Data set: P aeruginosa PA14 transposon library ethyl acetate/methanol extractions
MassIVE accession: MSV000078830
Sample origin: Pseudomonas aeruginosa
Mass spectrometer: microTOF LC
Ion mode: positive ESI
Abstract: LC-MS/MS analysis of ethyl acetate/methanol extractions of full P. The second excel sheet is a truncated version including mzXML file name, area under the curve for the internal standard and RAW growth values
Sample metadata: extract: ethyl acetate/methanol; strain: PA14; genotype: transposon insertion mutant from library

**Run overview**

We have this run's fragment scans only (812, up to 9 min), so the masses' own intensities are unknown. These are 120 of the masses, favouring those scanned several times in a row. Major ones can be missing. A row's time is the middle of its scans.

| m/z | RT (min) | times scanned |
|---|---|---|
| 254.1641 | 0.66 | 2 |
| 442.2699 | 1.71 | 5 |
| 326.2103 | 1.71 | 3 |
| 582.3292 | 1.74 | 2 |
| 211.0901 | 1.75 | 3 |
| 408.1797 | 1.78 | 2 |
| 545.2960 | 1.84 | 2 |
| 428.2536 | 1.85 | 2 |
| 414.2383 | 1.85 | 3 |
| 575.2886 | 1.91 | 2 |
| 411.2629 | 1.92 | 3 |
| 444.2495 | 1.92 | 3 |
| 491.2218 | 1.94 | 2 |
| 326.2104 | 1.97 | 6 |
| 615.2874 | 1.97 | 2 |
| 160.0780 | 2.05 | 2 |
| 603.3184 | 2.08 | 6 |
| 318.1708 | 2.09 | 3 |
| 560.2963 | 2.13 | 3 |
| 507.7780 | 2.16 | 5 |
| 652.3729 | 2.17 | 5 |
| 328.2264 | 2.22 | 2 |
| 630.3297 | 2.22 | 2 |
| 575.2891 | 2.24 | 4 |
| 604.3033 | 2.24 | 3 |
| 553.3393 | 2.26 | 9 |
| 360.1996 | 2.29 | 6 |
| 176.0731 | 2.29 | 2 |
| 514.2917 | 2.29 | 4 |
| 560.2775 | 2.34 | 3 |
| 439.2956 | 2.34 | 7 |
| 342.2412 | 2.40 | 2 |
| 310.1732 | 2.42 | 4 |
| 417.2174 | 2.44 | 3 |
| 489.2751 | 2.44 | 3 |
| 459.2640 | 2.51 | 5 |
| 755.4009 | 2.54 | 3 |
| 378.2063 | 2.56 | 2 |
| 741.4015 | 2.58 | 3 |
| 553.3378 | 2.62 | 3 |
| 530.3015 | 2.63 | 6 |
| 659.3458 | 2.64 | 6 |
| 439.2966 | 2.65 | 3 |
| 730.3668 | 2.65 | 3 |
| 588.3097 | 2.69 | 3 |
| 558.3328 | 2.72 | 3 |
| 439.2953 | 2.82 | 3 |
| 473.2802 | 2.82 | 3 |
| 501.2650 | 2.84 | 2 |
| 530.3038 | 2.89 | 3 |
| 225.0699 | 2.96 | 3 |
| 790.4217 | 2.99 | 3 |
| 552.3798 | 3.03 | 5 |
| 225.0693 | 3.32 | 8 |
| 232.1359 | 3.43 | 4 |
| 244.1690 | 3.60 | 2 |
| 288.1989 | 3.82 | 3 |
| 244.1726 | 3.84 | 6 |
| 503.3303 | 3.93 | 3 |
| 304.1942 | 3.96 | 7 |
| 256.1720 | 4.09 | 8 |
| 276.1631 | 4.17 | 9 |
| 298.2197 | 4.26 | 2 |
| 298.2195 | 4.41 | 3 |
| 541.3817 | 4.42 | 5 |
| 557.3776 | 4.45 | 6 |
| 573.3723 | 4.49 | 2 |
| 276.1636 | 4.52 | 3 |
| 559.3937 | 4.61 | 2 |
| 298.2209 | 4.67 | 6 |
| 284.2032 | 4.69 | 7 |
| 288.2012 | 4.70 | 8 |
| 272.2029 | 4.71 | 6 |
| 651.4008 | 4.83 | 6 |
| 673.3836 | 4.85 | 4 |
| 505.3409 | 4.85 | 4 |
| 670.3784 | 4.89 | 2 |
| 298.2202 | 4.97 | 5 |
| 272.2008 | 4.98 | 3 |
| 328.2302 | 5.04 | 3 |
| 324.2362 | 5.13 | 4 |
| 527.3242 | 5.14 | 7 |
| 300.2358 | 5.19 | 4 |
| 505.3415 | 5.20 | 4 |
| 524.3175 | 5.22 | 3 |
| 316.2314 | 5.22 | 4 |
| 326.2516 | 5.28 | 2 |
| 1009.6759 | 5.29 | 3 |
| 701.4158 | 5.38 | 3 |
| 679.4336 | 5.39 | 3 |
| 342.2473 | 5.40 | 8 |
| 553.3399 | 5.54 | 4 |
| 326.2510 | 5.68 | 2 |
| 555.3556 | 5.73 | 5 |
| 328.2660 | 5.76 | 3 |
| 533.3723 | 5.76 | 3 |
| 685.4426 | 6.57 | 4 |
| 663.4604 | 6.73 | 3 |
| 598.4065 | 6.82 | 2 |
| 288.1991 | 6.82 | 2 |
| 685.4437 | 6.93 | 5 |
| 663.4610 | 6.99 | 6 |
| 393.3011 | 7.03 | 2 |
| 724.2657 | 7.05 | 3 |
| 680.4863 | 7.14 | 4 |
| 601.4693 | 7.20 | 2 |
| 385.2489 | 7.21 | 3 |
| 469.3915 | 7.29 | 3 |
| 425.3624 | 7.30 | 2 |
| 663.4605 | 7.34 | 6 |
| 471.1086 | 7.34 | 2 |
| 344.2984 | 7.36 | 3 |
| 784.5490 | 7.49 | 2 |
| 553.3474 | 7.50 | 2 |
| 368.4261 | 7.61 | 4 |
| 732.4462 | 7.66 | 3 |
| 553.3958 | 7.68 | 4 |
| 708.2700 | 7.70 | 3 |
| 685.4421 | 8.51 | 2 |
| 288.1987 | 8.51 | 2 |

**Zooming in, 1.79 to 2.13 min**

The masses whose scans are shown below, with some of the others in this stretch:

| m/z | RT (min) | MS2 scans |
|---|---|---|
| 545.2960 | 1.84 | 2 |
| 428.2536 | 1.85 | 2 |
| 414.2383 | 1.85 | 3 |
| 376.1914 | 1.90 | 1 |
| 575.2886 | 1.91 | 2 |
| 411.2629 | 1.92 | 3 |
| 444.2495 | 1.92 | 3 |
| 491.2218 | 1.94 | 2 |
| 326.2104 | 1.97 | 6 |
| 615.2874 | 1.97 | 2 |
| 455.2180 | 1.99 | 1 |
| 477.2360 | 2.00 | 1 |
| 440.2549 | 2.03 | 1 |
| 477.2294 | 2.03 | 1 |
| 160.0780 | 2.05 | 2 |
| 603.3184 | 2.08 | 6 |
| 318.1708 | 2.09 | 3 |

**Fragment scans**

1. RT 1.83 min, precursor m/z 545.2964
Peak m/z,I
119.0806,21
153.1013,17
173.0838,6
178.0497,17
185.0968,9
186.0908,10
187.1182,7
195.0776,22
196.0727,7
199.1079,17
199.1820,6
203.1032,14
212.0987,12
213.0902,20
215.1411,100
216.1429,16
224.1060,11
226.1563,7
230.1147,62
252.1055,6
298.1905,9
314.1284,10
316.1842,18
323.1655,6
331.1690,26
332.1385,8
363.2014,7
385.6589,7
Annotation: Likely formula C23H40N6O9 ([M+H]+, ion C23H41N6O9+). Likely class: Carboxylic acids and derivatives. This scan alone may not settle the call.
Peak assignments:
332.1385 C8H22N5O9+
314.1284 C8H20N5O8+
252.1055 C9H18NO7+
230.1147 C9H16N3O4+
224.1060 C15H14NO+
199.1820 C11H23N2O+
199.1079 C9H15N2O3+
196.0727 C8H10N3O3+
195.0776 C9H11N2O3+
187.1182 C7H15N4O2+
186.0908 C12H12NO+
185.0968 C13H13O+
178.0497 C9H8NO3+
153.1013 C8H13N2O+
119.0806 C4H11N2O2+
Candidates for C23H40N6O9 [M+H]+, with the chance of each:
CC(C)C(NC(=O)C1CCCN1C(=O)C(NC(=O)C(CCC(N)=O)NC(=O)C(N)C(C)O)C(C)O)C(=O)O (in silico) (18%)
something else (82%)

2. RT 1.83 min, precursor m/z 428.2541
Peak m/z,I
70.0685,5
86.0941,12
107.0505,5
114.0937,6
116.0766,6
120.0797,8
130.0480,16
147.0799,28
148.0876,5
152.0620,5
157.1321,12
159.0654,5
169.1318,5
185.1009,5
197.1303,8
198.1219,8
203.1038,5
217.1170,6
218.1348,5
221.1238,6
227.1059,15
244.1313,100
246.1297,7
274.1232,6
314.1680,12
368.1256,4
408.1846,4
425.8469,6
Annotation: Likely formula C19H33N5O6 ([M+H]+, ion C19H34N5O6+). Likely class: Polypeptides. This scan alone may not settle the call.
Peak assignments:
314.1680 C14H24N3O5+ (loss of C5H10N2O)
244.1313 C10H18N3O4+ (loss of C9H16N2O2)
227.1059 C15H15O2+
221.1238 C7H17N4O4+
217.1170 C9H17N2O4+
203.1038 C8H15N2O4+
148.0876 C8H10N3+
147.0799 C10H11O+
120.0797 C8H10N+
107.0505 C7H7O+
Candidates for C19H33N5O6 [M+H]+, with the chance of each:
CCC(C)C(NC(=O)C(C)N)C(=O)N1CCCC1C(=O)NC(CCC(N)=O)C(=O)O (in silico) (11%)
CC(C)CC(NC(=O)C(C)N)C(=O)N1CCCC1C(=O)NC(CCC(N)=O)C(=O)O (in silico) (7%)
something else (82%)

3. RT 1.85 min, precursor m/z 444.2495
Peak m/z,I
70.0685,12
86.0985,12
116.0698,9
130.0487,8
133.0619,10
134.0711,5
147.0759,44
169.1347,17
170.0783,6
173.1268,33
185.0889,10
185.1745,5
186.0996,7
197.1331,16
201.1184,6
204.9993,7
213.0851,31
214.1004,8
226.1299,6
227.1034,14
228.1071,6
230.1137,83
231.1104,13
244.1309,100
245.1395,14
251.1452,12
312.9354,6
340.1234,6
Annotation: Likely formula C19H33N5O7 ([M+H]+, ion C19H34N5O7+). This scan alone may not settle the call.
Peak assignments:
245.1395 C12H21O5+ (loss of C7H13N5O2)
230.1137 C9H16N3O4+
227.1034 C10H15N2O4+
197.1331 C15H17+
186.0996 C6H12N5O2+
185.1745 C9H21N4+
170.0783 C3H12N3O5+
169.1347 C9H17N2O+
147.0759 C5H11N2O3+
134.0711 C7H8N3+
133.0619 C4H9N2O3+
130.0487 C5H8NO3+
116.0698 C5H10NO2+
Candidates for C19H33N5O7 [M+H]+, with the chance of each:
CC(C)C(NC(=O)C(N)C(C)O)C(=O)N1CCCC1C(=O)NC(CCC(N)=O)C(=O)O (in silico) (6%)
CCC(C)C(NC(=O)C(N)CO)C(=O)N1CCCC1C(=O)NC(CCC(N)=O)C(=O)O (in silico) (4%)
something else (90%)

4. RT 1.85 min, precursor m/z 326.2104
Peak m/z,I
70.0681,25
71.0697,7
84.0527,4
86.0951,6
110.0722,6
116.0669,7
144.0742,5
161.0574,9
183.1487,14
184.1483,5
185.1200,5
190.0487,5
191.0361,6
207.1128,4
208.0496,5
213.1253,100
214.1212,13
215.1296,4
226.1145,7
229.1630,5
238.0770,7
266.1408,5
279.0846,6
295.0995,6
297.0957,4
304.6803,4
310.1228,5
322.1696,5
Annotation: Ion formula probably C16H28N3O4+.
Peak assignments:
266.1408 C14H20NO4+ (loss of C2H8N2)
214.1212 C14H16NO+
207.1128 C11H15N2O2+ (loss of C5H13NO2)
183.1487 C10H19N2O+ (loss of C6H9NO3)
161.0574 C5H9N2O4+ (loss of C11H19N)
110.0722 C5H8N3+
86.0951 C5H12N+
Candidates for C16H27N3O4 [M+H]+, with the chance of each:
Ile-Pro-Pro, CCC(C)C(N)C(=O)N1CCCC1C(=O)N1CCCC1C(=O)O (33%)
Leu-Pro-Pro, CC(C)CC(N)C(=O)N1CCCC1C(=O)N1CCCC1C(=O)O (19%)
something else (48%)

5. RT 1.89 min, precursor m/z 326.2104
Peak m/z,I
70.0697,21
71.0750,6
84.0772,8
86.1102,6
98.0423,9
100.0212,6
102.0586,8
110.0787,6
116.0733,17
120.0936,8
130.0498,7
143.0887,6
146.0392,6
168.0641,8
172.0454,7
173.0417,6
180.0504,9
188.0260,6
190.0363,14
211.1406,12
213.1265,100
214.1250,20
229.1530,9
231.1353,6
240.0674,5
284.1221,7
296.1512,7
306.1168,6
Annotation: Likely formula C16H27N3O4 ([M+H]+, ion C16H28N3O4+). This scan alone may not settle the call.
Peak assignments:
229.1530 C11H21N2O3+ (loss of C5H7NO)
214.1250 C14H16NO+
213.1265 C15H17O+
168.0641 C8H10NO3+ (loss of C8H18N2O)
130.0498 C5H8NO3+ (loss of C11H20N2O)
Candidates for C16H27N3O4 [M+H]+, with the chance of each:
Ile-Pro-Pro, CCC(C)C(N)C(=O)N1CCCC1C(=O)N1CCCC1C(=O)O (25%)
Leu-Pro-Pro, CC(C)CC(N)C(=O)N1CCCC1C(=O)N1CCCC1C(=O)O (24%)
something else (51%)

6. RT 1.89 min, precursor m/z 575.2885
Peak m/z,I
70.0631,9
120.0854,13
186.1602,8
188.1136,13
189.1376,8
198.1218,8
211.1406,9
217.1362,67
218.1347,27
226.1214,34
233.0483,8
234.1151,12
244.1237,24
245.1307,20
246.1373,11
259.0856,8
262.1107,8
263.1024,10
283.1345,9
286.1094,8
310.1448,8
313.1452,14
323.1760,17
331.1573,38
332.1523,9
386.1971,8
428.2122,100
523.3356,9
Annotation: Tentatively NC(=O)CCC(NC(=O)C1CCCN1C(=O)C1CCCN1C(=O)C(N)Cc1ccccc1)C(=O)NC(CO)C(=O)O or a related isomer (C27H38N6O8, [M+H]+). Likely class: Polypeptides. This scan alone may not settle the call.
Peak assignments:
386.1971 C22H28NO5+ (loss of C5H11N5O3)
310.1448 C19H20NO3+
262.1107 C15H12N5+
246.1373 C12H16N5O+
244.1237 C5H18N5O6+
226.1214 C15H16NO+
211.1406 C6H19N4O4+
189.1376 C12H17N2+
188.1136 C6H14N5O2+
186.1602 C9H20N3O+

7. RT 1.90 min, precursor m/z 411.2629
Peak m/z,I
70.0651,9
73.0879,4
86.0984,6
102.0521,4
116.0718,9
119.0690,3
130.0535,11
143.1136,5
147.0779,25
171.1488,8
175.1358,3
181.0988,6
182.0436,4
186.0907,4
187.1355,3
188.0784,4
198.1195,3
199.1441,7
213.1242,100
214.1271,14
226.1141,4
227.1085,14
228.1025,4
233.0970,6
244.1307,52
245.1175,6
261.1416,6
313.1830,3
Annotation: Tentatively CC(C)C(N)C(=O)NC(C(=O)N1CCCC1C(=O)N1CCCC1C(=O)O)C(C)C or a related isomer (C20H34N4O5, [M+H]+). Likely class: Polypeptides. This scan alone may not settle the call.
Peak assignments:
261.1416 C11H21N2O5+ (loss of C9H14N2)
244.1307 C10H18N3O4+ (loss of C10H17NO)
213.1242 C10H17N2O3+ (loss of C10H18N2O2)
199.1441 C10H19N2O2+
186.0907 C12H12NO+
182.0436 C8H8NO4+
181.0988 C9H13N2O2+
171.1488 C9H19N2O+
147.0779 C5H11N2O3+
116.0718 C5H10NO2+
70.0651 C4H8N+

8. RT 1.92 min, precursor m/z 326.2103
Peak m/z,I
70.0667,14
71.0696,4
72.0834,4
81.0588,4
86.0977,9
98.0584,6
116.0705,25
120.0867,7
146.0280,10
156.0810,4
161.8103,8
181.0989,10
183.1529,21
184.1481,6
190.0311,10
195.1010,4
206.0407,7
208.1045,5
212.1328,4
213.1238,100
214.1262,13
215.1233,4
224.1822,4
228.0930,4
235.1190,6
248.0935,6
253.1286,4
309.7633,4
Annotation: Tentatively Ile-Pro-Pro, CCC(C)C(N)C(=O)N1CCCC1C(=O)N1CCCC1C(=O)O or a related isomer (C16H27N3O4, [M+H]+). Likely class: Polypeptides.
Peak assignments:
213.1238 C10H17N2O3+ (loss of C6H11NO)
181.0989 C9H13N2O2+ (loss of C7H15NO2)
116.0705 C5H10NO2+
98.0584 C5H8NO+
86.0977 C5H12N+
70.0667 C4H8N+
Candidates for C16H27N3O4 [M+H]+, with the chance of each:
Ile-Pro-Pro, CCC(C)C(N)C(=O)N1CCCC1C(=O)N1CCCC1C(=O)O (34%)
Leu-Pro-Pro, CC(C)CC(N)C(=O)N1CCCC1C(=O)N1CCCC1C(=O)O (30%)
something else (36%)

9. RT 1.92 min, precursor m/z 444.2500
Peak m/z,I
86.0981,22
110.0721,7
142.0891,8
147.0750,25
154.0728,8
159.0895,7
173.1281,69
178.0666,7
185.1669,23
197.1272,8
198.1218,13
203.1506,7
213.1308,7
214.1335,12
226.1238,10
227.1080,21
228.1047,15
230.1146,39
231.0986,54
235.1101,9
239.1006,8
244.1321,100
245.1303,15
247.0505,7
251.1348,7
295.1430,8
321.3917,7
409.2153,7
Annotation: Likely formula C19H33N5O7 ([M+H]+, ion C19H34N5O7+). This scan alone may not settle the call.
Peak assignments:
251.1348 C8H19N4O5+ (loss of C11H15NO2)
244.1321 C15H18NO2+
231.0986 C9H15N2O5+
230.1146 C9H16N3O4+
227.1080 C15H15O2+
226.1238 C15H16NO+
214.1335 C13H16N3+
203.1506 C8H19N4O2+
197.1272 C10H17N2O2+
185.1669 C10H21N2O+
178.0666 C13H8N+
173.1281 C8H17N2O2+
110.0721 C5H8N3+
86.0981 C5H12N+
Candidates for C19H33N5O7 [M+H]+, with the chance of each:
CC(C)C(NC(=O)C(N)C(C)O)C(=O)N1CCCC1C(=O)NC(CCC(N)=O)C(=O)O (in silico) (6%)
CCC(C)C(NC(=O)C(N)CO)C(=O)N1CCCC1C(=O)NC(CCC(N)=O)C(=O)O (in silico) (4%)
something else (90%)

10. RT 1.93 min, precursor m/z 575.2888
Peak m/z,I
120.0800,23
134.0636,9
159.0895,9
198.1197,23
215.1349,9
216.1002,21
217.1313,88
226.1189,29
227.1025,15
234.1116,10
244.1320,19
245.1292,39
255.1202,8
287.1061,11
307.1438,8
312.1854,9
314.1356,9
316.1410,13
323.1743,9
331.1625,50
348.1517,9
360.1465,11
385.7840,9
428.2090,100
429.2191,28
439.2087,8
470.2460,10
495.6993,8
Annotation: Tentatively NC(=O)CCC(NC(=O)C1CCCN1C(=O)C1CCCN1C(=O)C(N)Cc1ccccc1)C(=O)NC(CO)C(=O)O or a related isomer (C27H38N6O8, [M+H]+). Likely class: Polypeptides. This scan alone may not settle the call.
Peak assignments:
470.2460 C22H36N3O8+ (loss of C5H3N3)
429.2191 C20H33N2O8+ (loss of C7H6N4)
360.1465 C19H22NO6+
307.1438 C19H19N2O2+
245.1292 C14H17N2O2+
244.1320 C15H18NO2+
234.1116 C13H16NO3+
226.1189 C10H16N3O3+
120.0800 C8H10N+

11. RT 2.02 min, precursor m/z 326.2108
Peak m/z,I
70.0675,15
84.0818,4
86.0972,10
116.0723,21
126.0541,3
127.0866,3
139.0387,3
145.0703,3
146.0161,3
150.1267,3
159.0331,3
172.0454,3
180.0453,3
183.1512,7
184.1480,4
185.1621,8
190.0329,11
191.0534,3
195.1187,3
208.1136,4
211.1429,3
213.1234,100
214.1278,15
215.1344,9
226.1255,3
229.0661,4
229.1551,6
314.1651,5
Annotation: Tentatively Ile-Pro-Pro, CCC(C)C(N)C(=O)N1CCCC1C(=O)N1CCCC1C(=O)O or a related isomer (C16H27N3O4, [M+H]+). Likely class: Polypeptides.
Peak assignments:
229.1551 C11H21N2O3+ (loss of C5H7NO)
213.1234 C10H17N2O3+ (loss of C6H11NO)
208.1136 C15H14N+
183.1512 C10H19N2O+ (loss of C6H9NO3)
116.0723 C5H10NO2+
86.0972 C5H12N+
Candidates for C16H27N3O4 [M+H]+, with the chance of each:
Ile-Pro-Pro, CCC(C)C(N)C(=O)N1CCCC1C(=O)N1CCCC1C(=O)O (32%)
Leu-Pro-Pro, CC(C)CC(N)C(=O)N1CCCC1C(=O)N1CCCC1C(=O)O (26%)
something else (42%)

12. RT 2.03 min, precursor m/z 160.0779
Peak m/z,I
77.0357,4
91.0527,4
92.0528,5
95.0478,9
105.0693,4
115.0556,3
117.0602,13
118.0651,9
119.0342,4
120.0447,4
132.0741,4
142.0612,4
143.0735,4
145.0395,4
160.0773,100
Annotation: Ion formula probably C10H10NO+. This scan alone may not settle the call.

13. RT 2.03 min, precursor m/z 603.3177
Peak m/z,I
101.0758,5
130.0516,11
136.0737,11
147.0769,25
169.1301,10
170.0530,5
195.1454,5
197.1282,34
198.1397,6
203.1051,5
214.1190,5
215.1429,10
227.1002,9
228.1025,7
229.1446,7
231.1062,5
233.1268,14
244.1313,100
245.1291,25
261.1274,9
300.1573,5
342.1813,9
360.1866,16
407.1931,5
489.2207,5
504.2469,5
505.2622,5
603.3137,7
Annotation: [M+H]+ of C29H42N6O8; probably CC(C)C(N)C(=O)N1CCCC1C(=O)NC(Cc1ccc(O)cc1)C(=O)N1CCCC1C(=O)NC(CCC(N)=O)C(=O)O or a near isomer. Likely class: Polypeptides.
Peak assignments:
603.3137 C29H43N6O8+ precursor
505.2622 C25H37N4O7+ (loss of C4H6N2O)
504.2469 C24H34N5O7+ (loss of C5H9NO)
360.1866 C14H26N5O6+
342.1813 C19H24N3O3+
245.1291 C14H17N2O2+
228.1025 C14H14NO2+
215.1429 C15H19O+
214.1190 C9H16N3O3+
197.1282 C10H17N2O2+
195.1454 C6H19N4O3+
147.0769 C5H11N2O3+
130.0516 C5H8NO3+

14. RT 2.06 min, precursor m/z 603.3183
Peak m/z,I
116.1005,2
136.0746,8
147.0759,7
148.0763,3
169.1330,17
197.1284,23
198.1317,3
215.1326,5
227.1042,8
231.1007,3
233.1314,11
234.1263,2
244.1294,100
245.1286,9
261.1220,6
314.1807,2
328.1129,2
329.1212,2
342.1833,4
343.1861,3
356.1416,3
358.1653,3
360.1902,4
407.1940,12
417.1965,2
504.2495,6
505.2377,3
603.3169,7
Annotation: [M+H]+ of C29H42N6O8; probably CC(C)C(N)C(=O)N1CCCC1C(=O)NC(Cc1ccc(O)cc1)C(=O)N1CCCC1C(=O)NC(CCC(N)=O)C(=O)O or a near isomer. Likely class: Polypeptides.
Peak assignments:
603.3169 C29H43N6O8+ precursor
504.2495 C24H34N5O7+ (loss of C5H9NO)
245.1286 C14H17N2O2+
244.1294 C10H18N3O4+
233.1314 C18H17+
197.1284 C10H17N2O2+
169.1330 C9H17N2O+
147.0759 C5H11N2O3+
136.0746 C8H10NO+

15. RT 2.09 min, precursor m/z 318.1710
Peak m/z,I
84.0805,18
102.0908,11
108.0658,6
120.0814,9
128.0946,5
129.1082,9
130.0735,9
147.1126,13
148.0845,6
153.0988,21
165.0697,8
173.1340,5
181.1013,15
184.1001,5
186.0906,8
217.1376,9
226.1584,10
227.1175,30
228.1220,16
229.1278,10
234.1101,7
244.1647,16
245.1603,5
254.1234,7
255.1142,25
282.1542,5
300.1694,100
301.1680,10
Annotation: Ion formula probably C18H24NO4+. This scan alone may not settle the call. Some main peaks are unassigned, so the spectrum may be mixed.

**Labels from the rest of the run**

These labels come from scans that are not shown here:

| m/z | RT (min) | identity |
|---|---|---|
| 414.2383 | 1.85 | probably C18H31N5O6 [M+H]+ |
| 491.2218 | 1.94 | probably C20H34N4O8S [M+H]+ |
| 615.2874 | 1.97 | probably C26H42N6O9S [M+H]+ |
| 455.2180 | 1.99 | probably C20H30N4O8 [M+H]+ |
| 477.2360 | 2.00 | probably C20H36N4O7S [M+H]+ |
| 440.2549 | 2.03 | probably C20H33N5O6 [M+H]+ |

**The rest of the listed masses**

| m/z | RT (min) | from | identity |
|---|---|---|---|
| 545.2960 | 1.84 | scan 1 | probably C23H40N6O9 [M+H]+ |
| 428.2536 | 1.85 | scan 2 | probably C19H33N5O6 [M+H]+ |
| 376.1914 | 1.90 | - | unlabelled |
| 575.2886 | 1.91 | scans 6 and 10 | tentatively NC(=O)CCC(NC(=O)C1CCCN1C(=O)C1CCCN1C(=O)C(N)Cc1ccccc1)C(=O)NC(CO)C(=O)O or an isomer, C27H38N6O8 [M+H]+ |
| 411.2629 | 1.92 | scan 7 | tentatively CC(C)C(N)C(=O)NC(C(=O)N1CCCC1C(=O)N1CCCC1C(=O)O)C(C)C or an isomer, C20H34N4O5 [M+H]+ |
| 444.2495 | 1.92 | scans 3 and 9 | probably C19H33N5O7 [M+H]+ |
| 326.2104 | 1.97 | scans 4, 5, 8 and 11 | tentatively Ile-Pro-Pro or an isomer, C16H27N3O4 [M+H]+ |
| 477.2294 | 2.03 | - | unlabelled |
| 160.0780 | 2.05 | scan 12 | tentatively C10H10NO+ |
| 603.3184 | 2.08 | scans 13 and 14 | likely CC(C)C(N)C(=O)N1CCCC1C(=O)NC(Cc1ccc(O)cc1)C(=O)N1CCCC1C(=O)NC(CCC(N)=O)C(=O)O or an isomer, C29H42N6O8 [M+H]+ |
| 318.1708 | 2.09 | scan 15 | tentatively C18H24NO4+ (the spectrum may be mixed) |